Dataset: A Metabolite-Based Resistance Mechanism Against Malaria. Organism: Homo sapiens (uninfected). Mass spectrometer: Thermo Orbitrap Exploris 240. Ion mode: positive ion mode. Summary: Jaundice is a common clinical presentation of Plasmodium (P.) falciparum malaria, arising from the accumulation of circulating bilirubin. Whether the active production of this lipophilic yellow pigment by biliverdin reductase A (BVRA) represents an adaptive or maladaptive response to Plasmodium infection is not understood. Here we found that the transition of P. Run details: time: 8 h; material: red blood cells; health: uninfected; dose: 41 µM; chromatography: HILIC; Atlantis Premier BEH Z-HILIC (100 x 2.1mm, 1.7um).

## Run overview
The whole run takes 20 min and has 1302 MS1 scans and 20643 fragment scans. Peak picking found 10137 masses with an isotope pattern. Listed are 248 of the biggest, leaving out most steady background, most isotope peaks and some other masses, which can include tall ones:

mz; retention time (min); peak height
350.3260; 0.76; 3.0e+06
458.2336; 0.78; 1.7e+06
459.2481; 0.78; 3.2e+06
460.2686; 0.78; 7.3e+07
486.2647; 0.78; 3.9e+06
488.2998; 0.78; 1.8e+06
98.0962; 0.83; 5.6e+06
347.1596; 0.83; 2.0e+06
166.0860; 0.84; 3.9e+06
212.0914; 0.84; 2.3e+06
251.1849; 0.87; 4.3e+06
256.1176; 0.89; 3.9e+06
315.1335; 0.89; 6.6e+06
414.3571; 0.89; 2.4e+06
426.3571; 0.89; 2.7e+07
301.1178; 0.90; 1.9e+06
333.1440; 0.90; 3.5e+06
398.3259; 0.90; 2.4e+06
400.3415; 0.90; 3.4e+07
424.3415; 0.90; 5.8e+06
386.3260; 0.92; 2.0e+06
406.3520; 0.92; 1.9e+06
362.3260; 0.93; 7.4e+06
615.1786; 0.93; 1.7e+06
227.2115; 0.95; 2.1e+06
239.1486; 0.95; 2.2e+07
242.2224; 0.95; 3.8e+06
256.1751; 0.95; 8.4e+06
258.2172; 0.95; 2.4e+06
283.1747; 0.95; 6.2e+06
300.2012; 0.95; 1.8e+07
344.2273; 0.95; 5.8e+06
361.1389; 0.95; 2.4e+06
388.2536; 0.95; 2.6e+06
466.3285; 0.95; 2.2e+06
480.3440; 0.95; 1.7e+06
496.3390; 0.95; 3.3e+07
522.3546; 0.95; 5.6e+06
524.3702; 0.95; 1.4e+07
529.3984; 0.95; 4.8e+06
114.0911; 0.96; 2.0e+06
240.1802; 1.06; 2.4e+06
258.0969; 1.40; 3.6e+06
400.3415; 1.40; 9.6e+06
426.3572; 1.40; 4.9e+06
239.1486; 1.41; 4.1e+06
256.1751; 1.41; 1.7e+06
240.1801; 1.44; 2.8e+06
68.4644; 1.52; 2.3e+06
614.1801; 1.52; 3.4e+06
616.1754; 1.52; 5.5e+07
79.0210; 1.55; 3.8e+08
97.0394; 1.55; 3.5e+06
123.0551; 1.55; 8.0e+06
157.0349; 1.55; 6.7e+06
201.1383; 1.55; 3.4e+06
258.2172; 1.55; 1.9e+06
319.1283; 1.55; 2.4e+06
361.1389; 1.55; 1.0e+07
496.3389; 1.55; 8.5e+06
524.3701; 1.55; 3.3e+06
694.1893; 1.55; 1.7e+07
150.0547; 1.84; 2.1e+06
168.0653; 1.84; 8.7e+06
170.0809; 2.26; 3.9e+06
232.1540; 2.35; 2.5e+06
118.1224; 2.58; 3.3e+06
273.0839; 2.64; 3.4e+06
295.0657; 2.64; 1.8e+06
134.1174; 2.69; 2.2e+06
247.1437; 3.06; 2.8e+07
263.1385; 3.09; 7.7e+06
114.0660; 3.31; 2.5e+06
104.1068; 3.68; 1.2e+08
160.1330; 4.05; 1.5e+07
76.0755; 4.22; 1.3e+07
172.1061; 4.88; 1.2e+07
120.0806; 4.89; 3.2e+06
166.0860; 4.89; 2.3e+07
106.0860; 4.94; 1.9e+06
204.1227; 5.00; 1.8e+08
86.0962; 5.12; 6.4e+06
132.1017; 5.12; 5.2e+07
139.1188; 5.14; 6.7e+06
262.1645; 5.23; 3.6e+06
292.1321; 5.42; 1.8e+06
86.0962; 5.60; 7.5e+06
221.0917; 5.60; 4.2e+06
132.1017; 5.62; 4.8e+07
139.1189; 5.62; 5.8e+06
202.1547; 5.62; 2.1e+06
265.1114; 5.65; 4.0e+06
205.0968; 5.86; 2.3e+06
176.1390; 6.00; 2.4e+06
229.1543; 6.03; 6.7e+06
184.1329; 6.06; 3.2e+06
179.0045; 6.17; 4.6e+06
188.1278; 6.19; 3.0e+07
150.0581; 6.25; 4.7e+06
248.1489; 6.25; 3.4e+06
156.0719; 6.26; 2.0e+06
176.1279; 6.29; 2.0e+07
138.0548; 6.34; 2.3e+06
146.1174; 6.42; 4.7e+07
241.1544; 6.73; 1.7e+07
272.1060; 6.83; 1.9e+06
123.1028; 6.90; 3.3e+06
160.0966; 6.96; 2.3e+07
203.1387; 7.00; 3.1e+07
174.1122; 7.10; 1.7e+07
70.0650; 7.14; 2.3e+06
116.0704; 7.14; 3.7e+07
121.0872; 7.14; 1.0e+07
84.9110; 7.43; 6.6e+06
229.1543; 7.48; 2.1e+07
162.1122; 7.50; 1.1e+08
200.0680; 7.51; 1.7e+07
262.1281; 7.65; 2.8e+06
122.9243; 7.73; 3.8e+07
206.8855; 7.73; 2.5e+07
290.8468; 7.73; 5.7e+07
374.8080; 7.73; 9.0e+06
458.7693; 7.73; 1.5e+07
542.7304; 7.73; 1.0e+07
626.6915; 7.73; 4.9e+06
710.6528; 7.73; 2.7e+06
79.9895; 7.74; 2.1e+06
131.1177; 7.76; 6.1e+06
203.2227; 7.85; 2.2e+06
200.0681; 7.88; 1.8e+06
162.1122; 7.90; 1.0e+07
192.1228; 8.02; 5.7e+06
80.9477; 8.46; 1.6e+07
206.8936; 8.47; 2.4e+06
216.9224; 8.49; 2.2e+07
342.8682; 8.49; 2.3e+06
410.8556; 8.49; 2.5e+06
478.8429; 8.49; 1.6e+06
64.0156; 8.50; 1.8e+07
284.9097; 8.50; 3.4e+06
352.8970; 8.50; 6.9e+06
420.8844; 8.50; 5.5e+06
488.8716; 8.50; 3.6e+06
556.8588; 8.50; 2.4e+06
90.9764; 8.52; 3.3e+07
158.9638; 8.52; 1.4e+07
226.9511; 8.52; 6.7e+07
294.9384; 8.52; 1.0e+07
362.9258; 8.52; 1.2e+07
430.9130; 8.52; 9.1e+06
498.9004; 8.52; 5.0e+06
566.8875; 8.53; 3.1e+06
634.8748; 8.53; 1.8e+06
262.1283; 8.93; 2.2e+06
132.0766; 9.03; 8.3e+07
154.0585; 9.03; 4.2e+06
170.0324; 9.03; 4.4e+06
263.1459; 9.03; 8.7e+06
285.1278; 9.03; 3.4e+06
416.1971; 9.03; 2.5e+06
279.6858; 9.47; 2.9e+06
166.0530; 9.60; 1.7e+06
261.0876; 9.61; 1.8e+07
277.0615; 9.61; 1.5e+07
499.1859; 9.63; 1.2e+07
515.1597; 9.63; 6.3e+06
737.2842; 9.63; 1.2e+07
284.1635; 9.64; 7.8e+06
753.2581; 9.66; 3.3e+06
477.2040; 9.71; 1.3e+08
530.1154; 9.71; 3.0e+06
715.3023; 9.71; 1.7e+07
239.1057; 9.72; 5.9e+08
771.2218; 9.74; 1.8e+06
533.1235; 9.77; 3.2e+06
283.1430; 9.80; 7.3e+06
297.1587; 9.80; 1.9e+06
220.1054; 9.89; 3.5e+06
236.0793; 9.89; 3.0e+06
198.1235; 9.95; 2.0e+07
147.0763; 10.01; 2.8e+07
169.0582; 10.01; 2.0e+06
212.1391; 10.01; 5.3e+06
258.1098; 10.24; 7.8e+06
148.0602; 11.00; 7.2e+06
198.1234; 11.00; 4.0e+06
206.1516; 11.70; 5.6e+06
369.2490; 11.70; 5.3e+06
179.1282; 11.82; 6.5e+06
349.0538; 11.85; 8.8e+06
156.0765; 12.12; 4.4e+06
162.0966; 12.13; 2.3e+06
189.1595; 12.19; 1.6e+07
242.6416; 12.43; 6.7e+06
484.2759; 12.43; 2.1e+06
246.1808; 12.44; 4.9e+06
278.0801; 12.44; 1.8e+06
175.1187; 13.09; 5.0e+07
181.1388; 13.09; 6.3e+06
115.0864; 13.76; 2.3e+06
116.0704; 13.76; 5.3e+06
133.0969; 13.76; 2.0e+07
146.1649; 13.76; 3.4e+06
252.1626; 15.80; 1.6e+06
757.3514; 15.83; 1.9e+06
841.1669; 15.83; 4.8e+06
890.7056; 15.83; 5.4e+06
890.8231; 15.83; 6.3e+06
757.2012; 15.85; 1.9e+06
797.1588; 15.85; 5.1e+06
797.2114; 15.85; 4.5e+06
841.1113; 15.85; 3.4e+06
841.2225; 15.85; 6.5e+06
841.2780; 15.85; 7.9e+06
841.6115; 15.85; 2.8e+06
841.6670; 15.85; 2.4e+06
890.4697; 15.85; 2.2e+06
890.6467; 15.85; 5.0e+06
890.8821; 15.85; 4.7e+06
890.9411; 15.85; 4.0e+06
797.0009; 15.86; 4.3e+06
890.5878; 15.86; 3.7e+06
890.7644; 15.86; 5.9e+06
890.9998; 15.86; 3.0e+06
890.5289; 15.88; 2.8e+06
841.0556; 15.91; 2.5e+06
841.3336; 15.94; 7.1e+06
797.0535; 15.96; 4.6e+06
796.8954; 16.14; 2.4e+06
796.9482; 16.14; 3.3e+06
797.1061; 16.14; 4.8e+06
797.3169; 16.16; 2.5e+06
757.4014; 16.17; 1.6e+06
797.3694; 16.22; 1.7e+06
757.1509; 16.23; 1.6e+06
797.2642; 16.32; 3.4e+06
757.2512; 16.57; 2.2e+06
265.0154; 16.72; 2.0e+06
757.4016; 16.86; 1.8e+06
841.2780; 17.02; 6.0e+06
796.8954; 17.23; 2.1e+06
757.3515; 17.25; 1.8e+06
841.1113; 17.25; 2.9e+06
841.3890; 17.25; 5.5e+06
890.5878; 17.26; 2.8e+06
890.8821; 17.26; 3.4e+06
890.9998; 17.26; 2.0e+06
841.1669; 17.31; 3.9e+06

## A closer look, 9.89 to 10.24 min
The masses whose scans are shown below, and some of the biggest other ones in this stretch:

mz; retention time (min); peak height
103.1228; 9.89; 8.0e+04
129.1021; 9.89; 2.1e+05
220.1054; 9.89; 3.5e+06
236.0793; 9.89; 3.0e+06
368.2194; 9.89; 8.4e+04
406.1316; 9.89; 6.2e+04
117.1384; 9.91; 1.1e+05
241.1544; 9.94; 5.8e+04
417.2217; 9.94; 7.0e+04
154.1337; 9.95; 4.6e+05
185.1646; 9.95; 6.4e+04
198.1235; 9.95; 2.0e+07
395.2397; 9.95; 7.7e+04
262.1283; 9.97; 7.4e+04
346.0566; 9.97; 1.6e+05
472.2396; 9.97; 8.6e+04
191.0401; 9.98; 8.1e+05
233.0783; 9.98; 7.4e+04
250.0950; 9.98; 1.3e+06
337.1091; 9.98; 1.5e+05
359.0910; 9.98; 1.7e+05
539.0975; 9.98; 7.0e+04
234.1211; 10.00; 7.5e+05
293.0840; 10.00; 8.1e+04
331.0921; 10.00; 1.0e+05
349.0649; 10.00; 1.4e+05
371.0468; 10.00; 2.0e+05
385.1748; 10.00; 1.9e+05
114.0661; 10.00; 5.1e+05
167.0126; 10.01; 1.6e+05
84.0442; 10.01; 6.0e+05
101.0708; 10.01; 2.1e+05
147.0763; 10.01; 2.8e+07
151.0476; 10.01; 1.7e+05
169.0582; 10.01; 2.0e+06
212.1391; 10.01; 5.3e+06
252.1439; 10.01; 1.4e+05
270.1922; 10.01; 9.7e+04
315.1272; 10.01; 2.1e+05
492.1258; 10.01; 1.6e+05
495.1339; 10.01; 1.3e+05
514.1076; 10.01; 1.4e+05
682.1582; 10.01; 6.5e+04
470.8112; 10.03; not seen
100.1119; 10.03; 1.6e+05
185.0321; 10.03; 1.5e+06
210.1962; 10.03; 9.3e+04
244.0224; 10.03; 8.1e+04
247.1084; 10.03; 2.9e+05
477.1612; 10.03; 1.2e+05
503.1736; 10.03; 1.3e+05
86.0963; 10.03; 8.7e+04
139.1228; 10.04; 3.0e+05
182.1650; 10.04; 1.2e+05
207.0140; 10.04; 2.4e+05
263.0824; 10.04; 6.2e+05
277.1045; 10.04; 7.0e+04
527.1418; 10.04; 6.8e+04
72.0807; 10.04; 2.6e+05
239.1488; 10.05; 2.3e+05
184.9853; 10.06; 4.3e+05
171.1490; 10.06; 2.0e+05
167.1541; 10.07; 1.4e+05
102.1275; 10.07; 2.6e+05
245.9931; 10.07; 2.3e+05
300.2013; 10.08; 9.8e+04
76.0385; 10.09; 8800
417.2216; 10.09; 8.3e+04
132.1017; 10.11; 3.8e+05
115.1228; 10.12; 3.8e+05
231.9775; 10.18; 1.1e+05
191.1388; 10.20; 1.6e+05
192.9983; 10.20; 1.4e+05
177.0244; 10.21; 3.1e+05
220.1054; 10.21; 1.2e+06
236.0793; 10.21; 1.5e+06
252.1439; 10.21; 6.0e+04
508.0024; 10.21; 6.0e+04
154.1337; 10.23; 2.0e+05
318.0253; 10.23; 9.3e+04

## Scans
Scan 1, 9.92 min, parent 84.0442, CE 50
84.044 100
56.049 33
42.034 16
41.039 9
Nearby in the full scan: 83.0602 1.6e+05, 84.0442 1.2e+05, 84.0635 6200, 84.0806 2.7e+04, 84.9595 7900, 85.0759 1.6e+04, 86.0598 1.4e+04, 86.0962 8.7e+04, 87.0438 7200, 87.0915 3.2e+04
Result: Ion formula C4H6NO+; adduct and structure open. May be an in-source fragment.
Fragment ions: 41.039 = C3H5+; 42.034 = C2H4N+; 56.049 = C3H6N+; 84.044 = precursor

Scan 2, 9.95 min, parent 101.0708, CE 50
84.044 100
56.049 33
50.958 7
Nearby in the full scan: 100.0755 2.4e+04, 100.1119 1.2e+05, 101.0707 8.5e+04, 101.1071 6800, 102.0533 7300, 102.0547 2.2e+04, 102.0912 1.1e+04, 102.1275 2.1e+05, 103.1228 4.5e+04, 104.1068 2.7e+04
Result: Ion formula C4H9N2O+; adduct and structure open.
Fragment ions: 56.049 = C3H6N+; 84.044 = C4H6NO+

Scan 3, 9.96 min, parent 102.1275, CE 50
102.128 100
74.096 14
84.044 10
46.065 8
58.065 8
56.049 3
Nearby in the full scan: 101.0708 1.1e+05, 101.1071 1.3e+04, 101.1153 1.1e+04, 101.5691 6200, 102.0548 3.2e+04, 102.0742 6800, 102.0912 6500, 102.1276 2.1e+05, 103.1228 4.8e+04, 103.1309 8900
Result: Likely formula C6H15N ([M+H]+, ion C6H16N+). Likely class: Organonitrogen compounds.
Candidates for C6H15N [M+H]+, with the chance of each: Triethylamine, CCN(CC)CC, p=41%; hexylamine, CCCCCCN, p=17%; methanidyl(pentan-2-yl)azanium, [CH2-][NH2+]C(C)CCC, p=7%; 2-hexanamine, CCCCC(C)N, p=3%; something else, p=32%
Fragment ions: 46.065 = C2H8N+; 58.065 = C3H8N+; 74.096 = C4H12N+; 102.128 = precursor

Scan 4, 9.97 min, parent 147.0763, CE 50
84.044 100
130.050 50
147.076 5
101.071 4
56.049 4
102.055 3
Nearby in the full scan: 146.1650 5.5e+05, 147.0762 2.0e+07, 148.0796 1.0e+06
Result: [M+H]+ of Glutamine (C5H10N2O3); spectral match. C(N)(CCC(=N)O)C(=O)O. Class: Organic acids and derivatives > Carboxylic acids and derivatives.
Fragment ions: 56.049 = C3H6N+; 84.044 = C4H6NO+; 101.071 = C4H9N2O+; 102.055 = C4H8NO2+; 130.050 = C5H8NO3+; 147.076 = precursor

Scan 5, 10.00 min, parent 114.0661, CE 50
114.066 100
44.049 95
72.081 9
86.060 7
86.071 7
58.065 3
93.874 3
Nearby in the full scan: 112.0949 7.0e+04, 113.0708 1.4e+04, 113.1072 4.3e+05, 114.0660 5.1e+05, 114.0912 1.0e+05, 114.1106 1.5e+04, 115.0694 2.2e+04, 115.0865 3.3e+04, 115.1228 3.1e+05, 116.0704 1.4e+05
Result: [M+H]+ of C4H7N3O, probably Creatinine, CN1CC(=O)NC1=N.
Candidates for C4H7N3O [M+H]+, with the chance of each: Creatinine, CN1CC(=O)NC1=N, p=87%; something else, p=13%
Fragment ions: 44.049 = C2H6N+; 86.071 = C3H8N3+; 114.066 = precursor

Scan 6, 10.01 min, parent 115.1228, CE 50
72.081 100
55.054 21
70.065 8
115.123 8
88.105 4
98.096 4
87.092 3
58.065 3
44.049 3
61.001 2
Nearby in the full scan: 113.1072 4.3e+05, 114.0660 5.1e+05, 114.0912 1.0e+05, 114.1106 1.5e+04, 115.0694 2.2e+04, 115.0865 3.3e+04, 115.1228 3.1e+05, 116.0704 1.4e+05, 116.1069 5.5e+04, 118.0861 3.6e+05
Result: Likely formula C6H14N2 ([M+H]+, ion C6H15N2+).
Candidates for C6H14N2 [M+H]+, with the chance of each: 2,4,5-trimethylimidazolidine, CC1NC(C)C(C)N1, p=5%; 2-methyl-1,3-diazepane, CC1NCCCCN1, p=4%; N'-ethenylbutane-1,4-diamine, C=CNCCCCN, p=4%; 2-(aziridin-1-yl)-2-methylpropan-1-amine, CC(C)(CN)N1CC1, p=3%; something else, p=84%
Fragment ions: 55.054 = C4H7+; 70.065 = C4H8N+; 72.081 = C4H10N+; 115.123 = precursor

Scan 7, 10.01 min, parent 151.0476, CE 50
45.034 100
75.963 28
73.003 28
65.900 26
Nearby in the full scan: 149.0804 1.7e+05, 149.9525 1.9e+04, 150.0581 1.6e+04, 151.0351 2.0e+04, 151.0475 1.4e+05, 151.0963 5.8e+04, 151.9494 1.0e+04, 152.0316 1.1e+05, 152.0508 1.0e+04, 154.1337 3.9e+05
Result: Ion formula C5H8N2NaO2+; adduct and structure open. Another ion of the same compound would help confirm this.
Fragment ions: 45.034 = C2H5O+

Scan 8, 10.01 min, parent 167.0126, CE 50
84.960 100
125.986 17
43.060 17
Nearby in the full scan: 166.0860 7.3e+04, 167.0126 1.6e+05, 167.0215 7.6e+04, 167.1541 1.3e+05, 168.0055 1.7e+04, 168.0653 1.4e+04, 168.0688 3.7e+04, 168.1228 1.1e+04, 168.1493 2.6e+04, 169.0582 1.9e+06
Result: Probably not a sample metabolite as such: calcium adduct ion, CaC5H7N2O2+. A better scan would help confirm this. The spectrum may be mixed.

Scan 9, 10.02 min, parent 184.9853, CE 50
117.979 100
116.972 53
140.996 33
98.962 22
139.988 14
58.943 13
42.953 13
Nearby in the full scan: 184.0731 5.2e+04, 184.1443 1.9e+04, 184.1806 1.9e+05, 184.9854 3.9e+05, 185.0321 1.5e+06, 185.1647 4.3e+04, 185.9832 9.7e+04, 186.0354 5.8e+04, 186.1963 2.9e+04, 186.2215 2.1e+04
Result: Likely inorganic or metal-containing ion. The spectrum may be mixed.

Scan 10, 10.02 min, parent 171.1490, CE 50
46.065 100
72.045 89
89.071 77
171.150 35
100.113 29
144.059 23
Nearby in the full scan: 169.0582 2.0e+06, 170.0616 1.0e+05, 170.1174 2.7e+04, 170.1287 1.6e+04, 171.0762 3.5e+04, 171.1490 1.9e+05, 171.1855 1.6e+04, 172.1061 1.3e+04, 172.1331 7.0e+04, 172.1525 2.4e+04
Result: Likely formula C9H18N2O ([M+H]+, ion C9H19N2O+).
Candidates for C9H18N2O [M+H]+, with the chance of each: 1-Cyclohexyl-3-ethylurea, CCNC(=O)NC1CCCCC1, p=15%; something else, p=85%
Fragment ions: 46.065 = C2H8N+; 72.045 = C3H6NO+; 89.071 = C3H9N2O+; 100.113 = C6H14N+; 171.150 = precursor

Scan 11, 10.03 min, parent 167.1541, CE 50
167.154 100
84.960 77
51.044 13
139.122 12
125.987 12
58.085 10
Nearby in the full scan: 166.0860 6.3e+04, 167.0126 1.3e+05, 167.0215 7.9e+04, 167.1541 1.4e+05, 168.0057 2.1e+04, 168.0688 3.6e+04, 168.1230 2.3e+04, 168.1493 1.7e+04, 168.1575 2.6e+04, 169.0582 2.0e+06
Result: Best ion formula, uncertain: C10H19N2+. Some main peaks are unassigned, so the spectrum may be mixed. The spectrum may be mixed.

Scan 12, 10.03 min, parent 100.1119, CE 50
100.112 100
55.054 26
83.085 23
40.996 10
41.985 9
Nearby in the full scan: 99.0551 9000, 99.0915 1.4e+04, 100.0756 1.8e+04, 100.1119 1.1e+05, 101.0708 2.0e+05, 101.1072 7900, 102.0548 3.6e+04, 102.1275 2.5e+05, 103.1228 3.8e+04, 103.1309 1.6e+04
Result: Ion formula C6H14N+; adduct and structure open. Likely class: Organonitrogen compounds.
Fragment ions: 55.054 = C4H7+; 83.085 = C6H11+; 100.112 = precursor

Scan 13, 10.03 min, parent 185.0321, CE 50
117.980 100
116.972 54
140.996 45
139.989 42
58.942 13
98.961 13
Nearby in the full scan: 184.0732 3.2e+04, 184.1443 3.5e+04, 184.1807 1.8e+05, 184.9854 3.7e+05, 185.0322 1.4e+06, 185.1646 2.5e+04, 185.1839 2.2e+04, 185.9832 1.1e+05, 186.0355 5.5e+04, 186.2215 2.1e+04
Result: Appears at about the same time as scan 4, and together they fit one molecule, C5H10N2O3, as [M+H]+ there and [M+K]+ here. So this ion is probably C5H10KN2O3+.

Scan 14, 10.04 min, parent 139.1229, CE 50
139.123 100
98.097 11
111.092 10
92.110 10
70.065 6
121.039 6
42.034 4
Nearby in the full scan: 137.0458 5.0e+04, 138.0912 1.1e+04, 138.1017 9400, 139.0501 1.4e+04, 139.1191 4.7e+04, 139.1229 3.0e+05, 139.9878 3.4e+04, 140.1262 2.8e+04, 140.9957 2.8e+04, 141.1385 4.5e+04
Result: Ion formula C8H15N2+; adduct and structure open.
Fragment ions: 42.034 = C2H4N+; 70.065 = C4H8N+; 98.097 = C6H12N+; 111.092 = C6H11N2+; 139.123 = precursor

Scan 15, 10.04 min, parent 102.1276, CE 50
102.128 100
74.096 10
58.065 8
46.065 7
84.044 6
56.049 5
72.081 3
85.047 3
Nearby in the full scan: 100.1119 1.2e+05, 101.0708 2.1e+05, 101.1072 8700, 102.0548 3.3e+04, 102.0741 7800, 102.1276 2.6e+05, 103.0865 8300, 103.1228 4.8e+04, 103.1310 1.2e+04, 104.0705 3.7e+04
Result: Ion formula C6H16N+; adduct and structure open. Likely class: Organonitrogen compounds.
Fragment ions: 46.065 = C2H8N+; 58.065 = C3H8N+; 72.081 = C4H10N+; 74.096 = C4H12N+; 102.128 = precursor

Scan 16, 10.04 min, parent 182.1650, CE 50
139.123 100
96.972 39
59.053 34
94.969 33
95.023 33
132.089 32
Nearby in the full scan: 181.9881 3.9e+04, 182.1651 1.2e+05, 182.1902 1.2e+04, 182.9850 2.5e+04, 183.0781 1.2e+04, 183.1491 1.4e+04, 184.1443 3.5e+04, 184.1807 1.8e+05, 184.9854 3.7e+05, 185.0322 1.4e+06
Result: Ion formula C10H20N3+; adduct and structure open. A better scan would help confirm this. Some main peaks are unassigned, so the spectrum may be mixed.

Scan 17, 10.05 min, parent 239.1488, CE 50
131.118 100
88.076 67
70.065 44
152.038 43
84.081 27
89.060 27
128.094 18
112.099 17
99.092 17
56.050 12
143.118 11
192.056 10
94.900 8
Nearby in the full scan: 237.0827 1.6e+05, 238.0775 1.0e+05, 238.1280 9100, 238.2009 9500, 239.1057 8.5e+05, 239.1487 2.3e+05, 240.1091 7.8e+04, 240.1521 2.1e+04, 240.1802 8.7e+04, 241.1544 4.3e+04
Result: Small ions: 143.118 C7H15N2O+, 131.118 C6H15N2O+, 89.060 C4H9O2+, 88.076 C4H10NO+, 84.081 C5H10N+, 70.065 C4H8N+, 56.050 C3H6N+. Formula: undetermined. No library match. The spectrum may be mixed.

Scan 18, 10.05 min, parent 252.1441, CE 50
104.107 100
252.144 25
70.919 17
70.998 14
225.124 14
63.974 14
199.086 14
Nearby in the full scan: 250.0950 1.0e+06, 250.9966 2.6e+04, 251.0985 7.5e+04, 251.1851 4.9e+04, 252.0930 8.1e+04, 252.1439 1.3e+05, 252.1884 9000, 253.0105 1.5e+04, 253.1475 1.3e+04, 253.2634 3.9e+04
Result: Best ion formula, uncertain: C10H22NO6+. A better scan would help confirm this.
Fragment ions: 104.107 = C5H14NO+; 252.144 = precursor

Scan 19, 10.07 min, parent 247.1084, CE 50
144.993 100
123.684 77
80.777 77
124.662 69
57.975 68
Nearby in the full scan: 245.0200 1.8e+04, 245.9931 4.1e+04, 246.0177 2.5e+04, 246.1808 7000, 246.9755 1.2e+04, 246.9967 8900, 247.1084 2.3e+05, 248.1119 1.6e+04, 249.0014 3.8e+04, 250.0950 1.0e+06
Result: Ion formula C8H20N2NaO3S+; adduct and structure open. Another ion of the same compound would help confirm this. Some main peaks are unassigned, so the spectrum may be mixed.

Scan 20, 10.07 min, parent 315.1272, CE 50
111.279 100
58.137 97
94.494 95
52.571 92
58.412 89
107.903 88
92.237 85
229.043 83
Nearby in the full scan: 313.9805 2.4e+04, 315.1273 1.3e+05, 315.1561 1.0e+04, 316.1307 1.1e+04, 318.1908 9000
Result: Ion formula C10H20N4NaO6+; adduct and structure open. Another ion of the same compound would help confirm this. Some main peaks are unassigned, so the spectrum may be mixed.

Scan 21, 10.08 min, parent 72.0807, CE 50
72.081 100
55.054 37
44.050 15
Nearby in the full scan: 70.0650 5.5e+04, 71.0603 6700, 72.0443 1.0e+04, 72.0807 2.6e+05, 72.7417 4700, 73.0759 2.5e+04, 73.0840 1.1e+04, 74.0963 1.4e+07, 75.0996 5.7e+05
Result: Likely formula C4H9N ([M+H]+, ion C4H10N+).
Candidates, with the chance of each: Pyrrolidine, C1CCNC1 as [M+H]+, p=22%; 1-aminobutan-2-ol, CCC(O)CN as [M+H-H2O]+, p=3%; something else, p=75%
Fragment ions: 44.050 = C2H6N+; 55.054 = C4H7+; 72.081 = precursor

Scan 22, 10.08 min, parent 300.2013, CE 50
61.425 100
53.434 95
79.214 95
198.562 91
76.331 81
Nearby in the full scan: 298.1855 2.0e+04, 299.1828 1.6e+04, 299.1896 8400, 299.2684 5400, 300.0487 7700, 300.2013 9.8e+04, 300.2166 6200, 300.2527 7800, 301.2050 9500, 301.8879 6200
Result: Best ion formula, uncertain: C12H30NO7+. Another ion of the same compound would help confirm this. Some main peaks are unassigned, so the spectrum may be mixed.

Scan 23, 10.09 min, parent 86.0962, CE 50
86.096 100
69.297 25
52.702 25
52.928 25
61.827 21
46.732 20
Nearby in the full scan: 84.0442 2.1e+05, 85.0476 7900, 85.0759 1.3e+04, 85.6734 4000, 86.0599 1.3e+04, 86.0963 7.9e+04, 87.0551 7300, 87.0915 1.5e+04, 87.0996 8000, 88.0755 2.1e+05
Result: Ion formula C5H12N+; adduct and structure open. A better scan would help confirm this. Some main peaks are unassigned, so the spectrum may be mixed.

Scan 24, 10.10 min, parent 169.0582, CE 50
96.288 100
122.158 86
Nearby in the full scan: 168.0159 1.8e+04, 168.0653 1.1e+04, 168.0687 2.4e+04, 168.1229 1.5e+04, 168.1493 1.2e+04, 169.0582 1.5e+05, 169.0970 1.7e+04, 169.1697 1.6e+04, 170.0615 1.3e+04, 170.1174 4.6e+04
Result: Appears at about the same time as scan 4, and the two masses fit one molecule, C5H10N2O3, as [M+H]+ there and [M+Na]+ here. The ion is then C5H10N2NaO3+.

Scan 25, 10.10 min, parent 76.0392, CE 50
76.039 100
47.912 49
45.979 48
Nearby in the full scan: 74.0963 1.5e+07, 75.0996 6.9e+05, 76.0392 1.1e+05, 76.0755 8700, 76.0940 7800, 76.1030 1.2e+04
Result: Best ion formula, uncertain: C2H6NO2+. A better scan would help confirm this.

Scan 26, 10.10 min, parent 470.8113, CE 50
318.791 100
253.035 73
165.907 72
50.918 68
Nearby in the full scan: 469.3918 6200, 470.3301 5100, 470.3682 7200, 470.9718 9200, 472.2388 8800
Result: Likely inorganic or metal-containing ion.

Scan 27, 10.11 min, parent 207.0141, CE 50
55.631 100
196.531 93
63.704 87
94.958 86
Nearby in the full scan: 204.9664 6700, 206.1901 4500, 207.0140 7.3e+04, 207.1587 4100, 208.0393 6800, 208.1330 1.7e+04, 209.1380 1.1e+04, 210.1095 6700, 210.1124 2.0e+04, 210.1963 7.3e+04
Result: Best ion formula, uncertain: C5H9KN2NaO3+. Another ion of the same compound would help confirm this. Some main peaks are unassigned, so the spectrum may be mixed.

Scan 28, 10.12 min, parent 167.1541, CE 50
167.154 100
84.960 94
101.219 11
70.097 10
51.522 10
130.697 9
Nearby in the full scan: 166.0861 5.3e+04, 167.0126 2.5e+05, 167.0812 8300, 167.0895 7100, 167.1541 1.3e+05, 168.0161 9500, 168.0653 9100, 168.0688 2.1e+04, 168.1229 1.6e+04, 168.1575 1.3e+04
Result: Likely inorganic or metal-containing ion. A better scan would help confirm this. The spectrum may be mixed.

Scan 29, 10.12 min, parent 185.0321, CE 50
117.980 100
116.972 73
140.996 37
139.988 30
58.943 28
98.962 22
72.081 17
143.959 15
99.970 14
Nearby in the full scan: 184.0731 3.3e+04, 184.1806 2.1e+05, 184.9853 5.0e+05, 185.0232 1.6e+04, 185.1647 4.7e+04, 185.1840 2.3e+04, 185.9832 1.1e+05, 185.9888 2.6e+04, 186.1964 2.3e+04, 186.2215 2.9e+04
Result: Elutes with scan 4, and the two masses fit one molecule, C5H10N2O3, as [M+H]+ there and [M+K]+ here. So this ion is probably C5H10KN2O3+.

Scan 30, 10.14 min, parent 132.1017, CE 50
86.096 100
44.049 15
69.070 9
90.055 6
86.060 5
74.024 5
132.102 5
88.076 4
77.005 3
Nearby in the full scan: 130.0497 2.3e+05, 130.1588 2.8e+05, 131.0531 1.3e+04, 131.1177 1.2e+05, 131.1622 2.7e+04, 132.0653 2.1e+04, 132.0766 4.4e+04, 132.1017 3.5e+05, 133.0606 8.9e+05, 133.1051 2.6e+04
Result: [M+H]+ of C6H13NO2; probably Leucine, CC(C)CC(N)C(=O)O or a near isomer. Likely class: Carboxylic acids and derivatives.
Fragment ions: 44.049 = C2H6N+; 69.070 = C5H9+; 74.024 = C2H4NO2+; 86.060 = C4H8NO+; 86.096 = C5H12N+; 90.055 = C3H8NO2+; 132.102 = precursor

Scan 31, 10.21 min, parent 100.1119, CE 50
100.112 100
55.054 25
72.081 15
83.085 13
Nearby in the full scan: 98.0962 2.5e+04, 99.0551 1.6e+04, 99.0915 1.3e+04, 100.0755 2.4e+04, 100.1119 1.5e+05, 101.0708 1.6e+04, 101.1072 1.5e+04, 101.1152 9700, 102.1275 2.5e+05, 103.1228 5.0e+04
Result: Likely formula C6H13N ([M+H]+, ion C6H14N+). Likely class: Organonitrogen compounds.
Candidates for C6H13N [M+H]+, with the chance of each: Cyclohexylamine, NC1CCCCC1, p=12%; 2,2,3,3-tetramethylaziridine, CC1(C)NC1(C)C, p=4%; something else, p=84%
Fragment ions: 55.054 = C4H7+; 72.081 = C4H10N+; 83.085 = C6H11+; 100.112 = precursor

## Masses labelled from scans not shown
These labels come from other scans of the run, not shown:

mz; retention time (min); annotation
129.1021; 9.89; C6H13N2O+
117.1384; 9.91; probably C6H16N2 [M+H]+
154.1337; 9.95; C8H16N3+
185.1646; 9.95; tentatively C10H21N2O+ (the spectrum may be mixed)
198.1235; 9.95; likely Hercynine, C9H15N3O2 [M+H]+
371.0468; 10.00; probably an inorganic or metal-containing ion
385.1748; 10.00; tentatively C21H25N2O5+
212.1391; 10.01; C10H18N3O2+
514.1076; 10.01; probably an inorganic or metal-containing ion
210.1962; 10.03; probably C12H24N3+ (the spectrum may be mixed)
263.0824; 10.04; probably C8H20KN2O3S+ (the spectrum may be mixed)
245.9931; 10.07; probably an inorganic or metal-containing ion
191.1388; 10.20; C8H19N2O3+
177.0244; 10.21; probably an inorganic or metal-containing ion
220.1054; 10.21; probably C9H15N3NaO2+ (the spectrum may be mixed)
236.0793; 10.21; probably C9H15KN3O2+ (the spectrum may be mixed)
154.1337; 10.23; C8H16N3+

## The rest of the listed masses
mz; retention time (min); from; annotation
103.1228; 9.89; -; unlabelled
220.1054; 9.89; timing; probably [M+Na]+ of the molecule that gives 198.1235 (likely Hercynine)
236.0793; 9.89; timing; probably [M+K]+ of the molecule that gives 198.1235 (likely Hercynine)
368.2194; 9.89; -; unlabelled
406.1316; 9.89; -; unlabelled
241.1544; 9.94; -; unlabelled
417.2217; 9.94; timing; probably [2M+Na]+ of the molecule that gives 198.1235 (likely Hercynine)
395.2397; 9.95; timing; probably [2M+H]+ of the molecule that gives 198.1235 (likely Hercynine)
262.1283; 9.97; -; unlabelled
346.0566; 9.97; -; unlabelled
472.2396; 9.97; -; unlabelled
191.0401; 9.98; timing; probably [M+2Na-H]+ of the molecule that gives 147.0763 (putatively Glutamine)
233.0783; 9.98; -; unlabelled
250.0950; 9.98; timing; probably [M+K]+ of the molecule that gives 212.1391 (C10H17N3O2)
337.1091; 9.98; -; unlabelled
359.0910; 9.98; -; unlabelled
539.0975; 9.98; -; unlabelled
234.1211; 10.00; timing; probably [M+Na]+ of the molecule that gives 212.1391 (C10H17N3O2)
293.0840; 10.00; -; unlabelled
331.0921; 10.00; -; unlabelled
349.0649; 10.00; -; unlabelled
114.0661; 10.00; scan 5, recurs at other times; likely Creatinine, C4H7N3O [M+H]+ (perhaps background, or a peak's tail)
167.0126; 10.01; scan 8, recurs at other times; probably a calcium adduct ion (perhaps background, or a peak's tail)
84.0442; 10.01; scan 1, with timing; C4H6NO+, probably an in-source fragment of the molecule that gives 147.0763 (putatively Glutamine)
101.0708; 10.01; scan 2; C4H9N2O+
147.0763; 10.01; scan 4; putatively Glutamine, C5H10N2O3 [M+H]+
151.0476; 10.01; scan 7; probably C5H8N2NaO2+
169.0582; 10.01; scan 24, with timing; probably [M+Na]+ of the molecule that gives 147.0763 (putatively Glutamine)
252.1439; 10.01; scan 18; tentatively C10H22NO6+
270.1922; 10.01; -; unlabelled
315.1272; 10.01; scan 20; probably C10H20N4NaO6+ (the spectrum may be mixed)
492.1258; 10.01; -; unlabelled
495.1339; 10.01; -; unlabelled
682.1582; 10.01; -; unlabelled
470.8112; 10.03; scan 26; probably an inorganic or metal-containing ion (not in the survey scan, so doubtful)
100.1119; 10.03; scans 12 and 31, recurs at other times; probably C6H13N [M+H]+ (perhaps background, or a peak's tail)
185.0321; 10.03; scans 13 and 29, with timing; probably [M+K]+ of the molecule that gives 147.0763 (putatively Glutamine)
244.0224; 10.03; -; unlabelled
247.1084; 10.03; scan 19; probably C8H20N2NaO3S+ (the spectrum may be mixed)
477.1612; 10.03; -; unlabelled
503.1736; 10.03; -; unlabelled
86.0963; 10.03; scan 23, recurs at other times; probably C5H12N+ (the spectrum may be mixed) (perhaps background, or a peak's tail)
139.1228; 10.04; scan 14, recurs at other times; C8H15N2+ (perhaps background, or a peak's tail)
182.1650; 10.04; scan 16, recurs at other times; probably C10H20N3+ (the spectrum may be mixed) (perhaps background, or a peak's tail)
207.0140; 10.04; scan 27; tentatively C5H9KN2NaO3+ (the spectrum may be mixed)
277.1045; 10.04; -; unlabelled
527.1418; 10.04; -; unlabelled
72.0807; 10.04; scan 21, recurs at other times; probably C4H9N [M+H]+ (perhaps background, or a peak's tail)
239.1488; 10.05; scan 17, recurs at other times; unlabelled (perhaps background, or a peak's tail)
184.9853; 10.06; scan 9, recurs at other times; probably an inorganic or metal-containing ion (perhaps background, or a peak's tail)
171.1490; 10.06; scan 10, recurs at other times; probably C9H18N2O [M+H]+ (perhaps background, or a peak's tail)
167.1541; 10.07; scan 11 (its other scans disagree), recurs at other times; tentatively C10H19N2+ (the spectrum may be mixed) (perhaps background, or a peak's tail)
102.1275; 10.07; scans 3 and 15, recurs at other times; probably C6H15N [M+H]+ (perhaps background, or a peak's tail)
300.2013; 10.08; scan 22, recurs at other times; tentatively C12H30NO7+ (the spectrum may be mixed) (perhaps background, or a peak's tail)
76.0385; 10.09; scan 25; tentatively C2H6NO2+
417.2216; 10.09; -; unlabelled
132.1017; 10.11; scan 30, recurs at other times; likely Leucine or an isomer, C6H13NO2 [M+H]+ (perhaps background, or a peak's tail)
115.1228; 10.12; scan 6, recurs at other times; probably C6H14N2 [M+H]+ (perhaps background, or a peak's tail)
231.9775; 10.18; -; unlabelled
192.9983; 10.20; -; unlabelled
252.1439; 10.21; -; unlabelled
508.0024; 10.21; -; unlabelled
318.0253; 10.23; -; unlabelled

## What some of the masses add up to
- At 9.95 min, 5 masses probably come from one molecule, likely Hercynine (C9H15N3O2): 198.1235 [M+H]+, 220.1054 [M+Na]+, 236.0793 [M+K]+, 395.2397 [2M+H]+ and 417.2217 [2M+Na]+.
- At 10.01 min, 5 masses probably come from one molecule, putatively Glutamine (C5H10N2O3): 147.0763 [M+H]+, 169.0582 [M+Na]+, 185.0321 [M+K]+, 191.0401 [M+2Na-H]+ and 84.0442 fragment.
- At 10.01 min, 3 masses probably come from one molecule, C10H17N3O2: 212.1391 [M+H]+, 234.1211 [M+Na]+ and 250.0950 [M+K]+.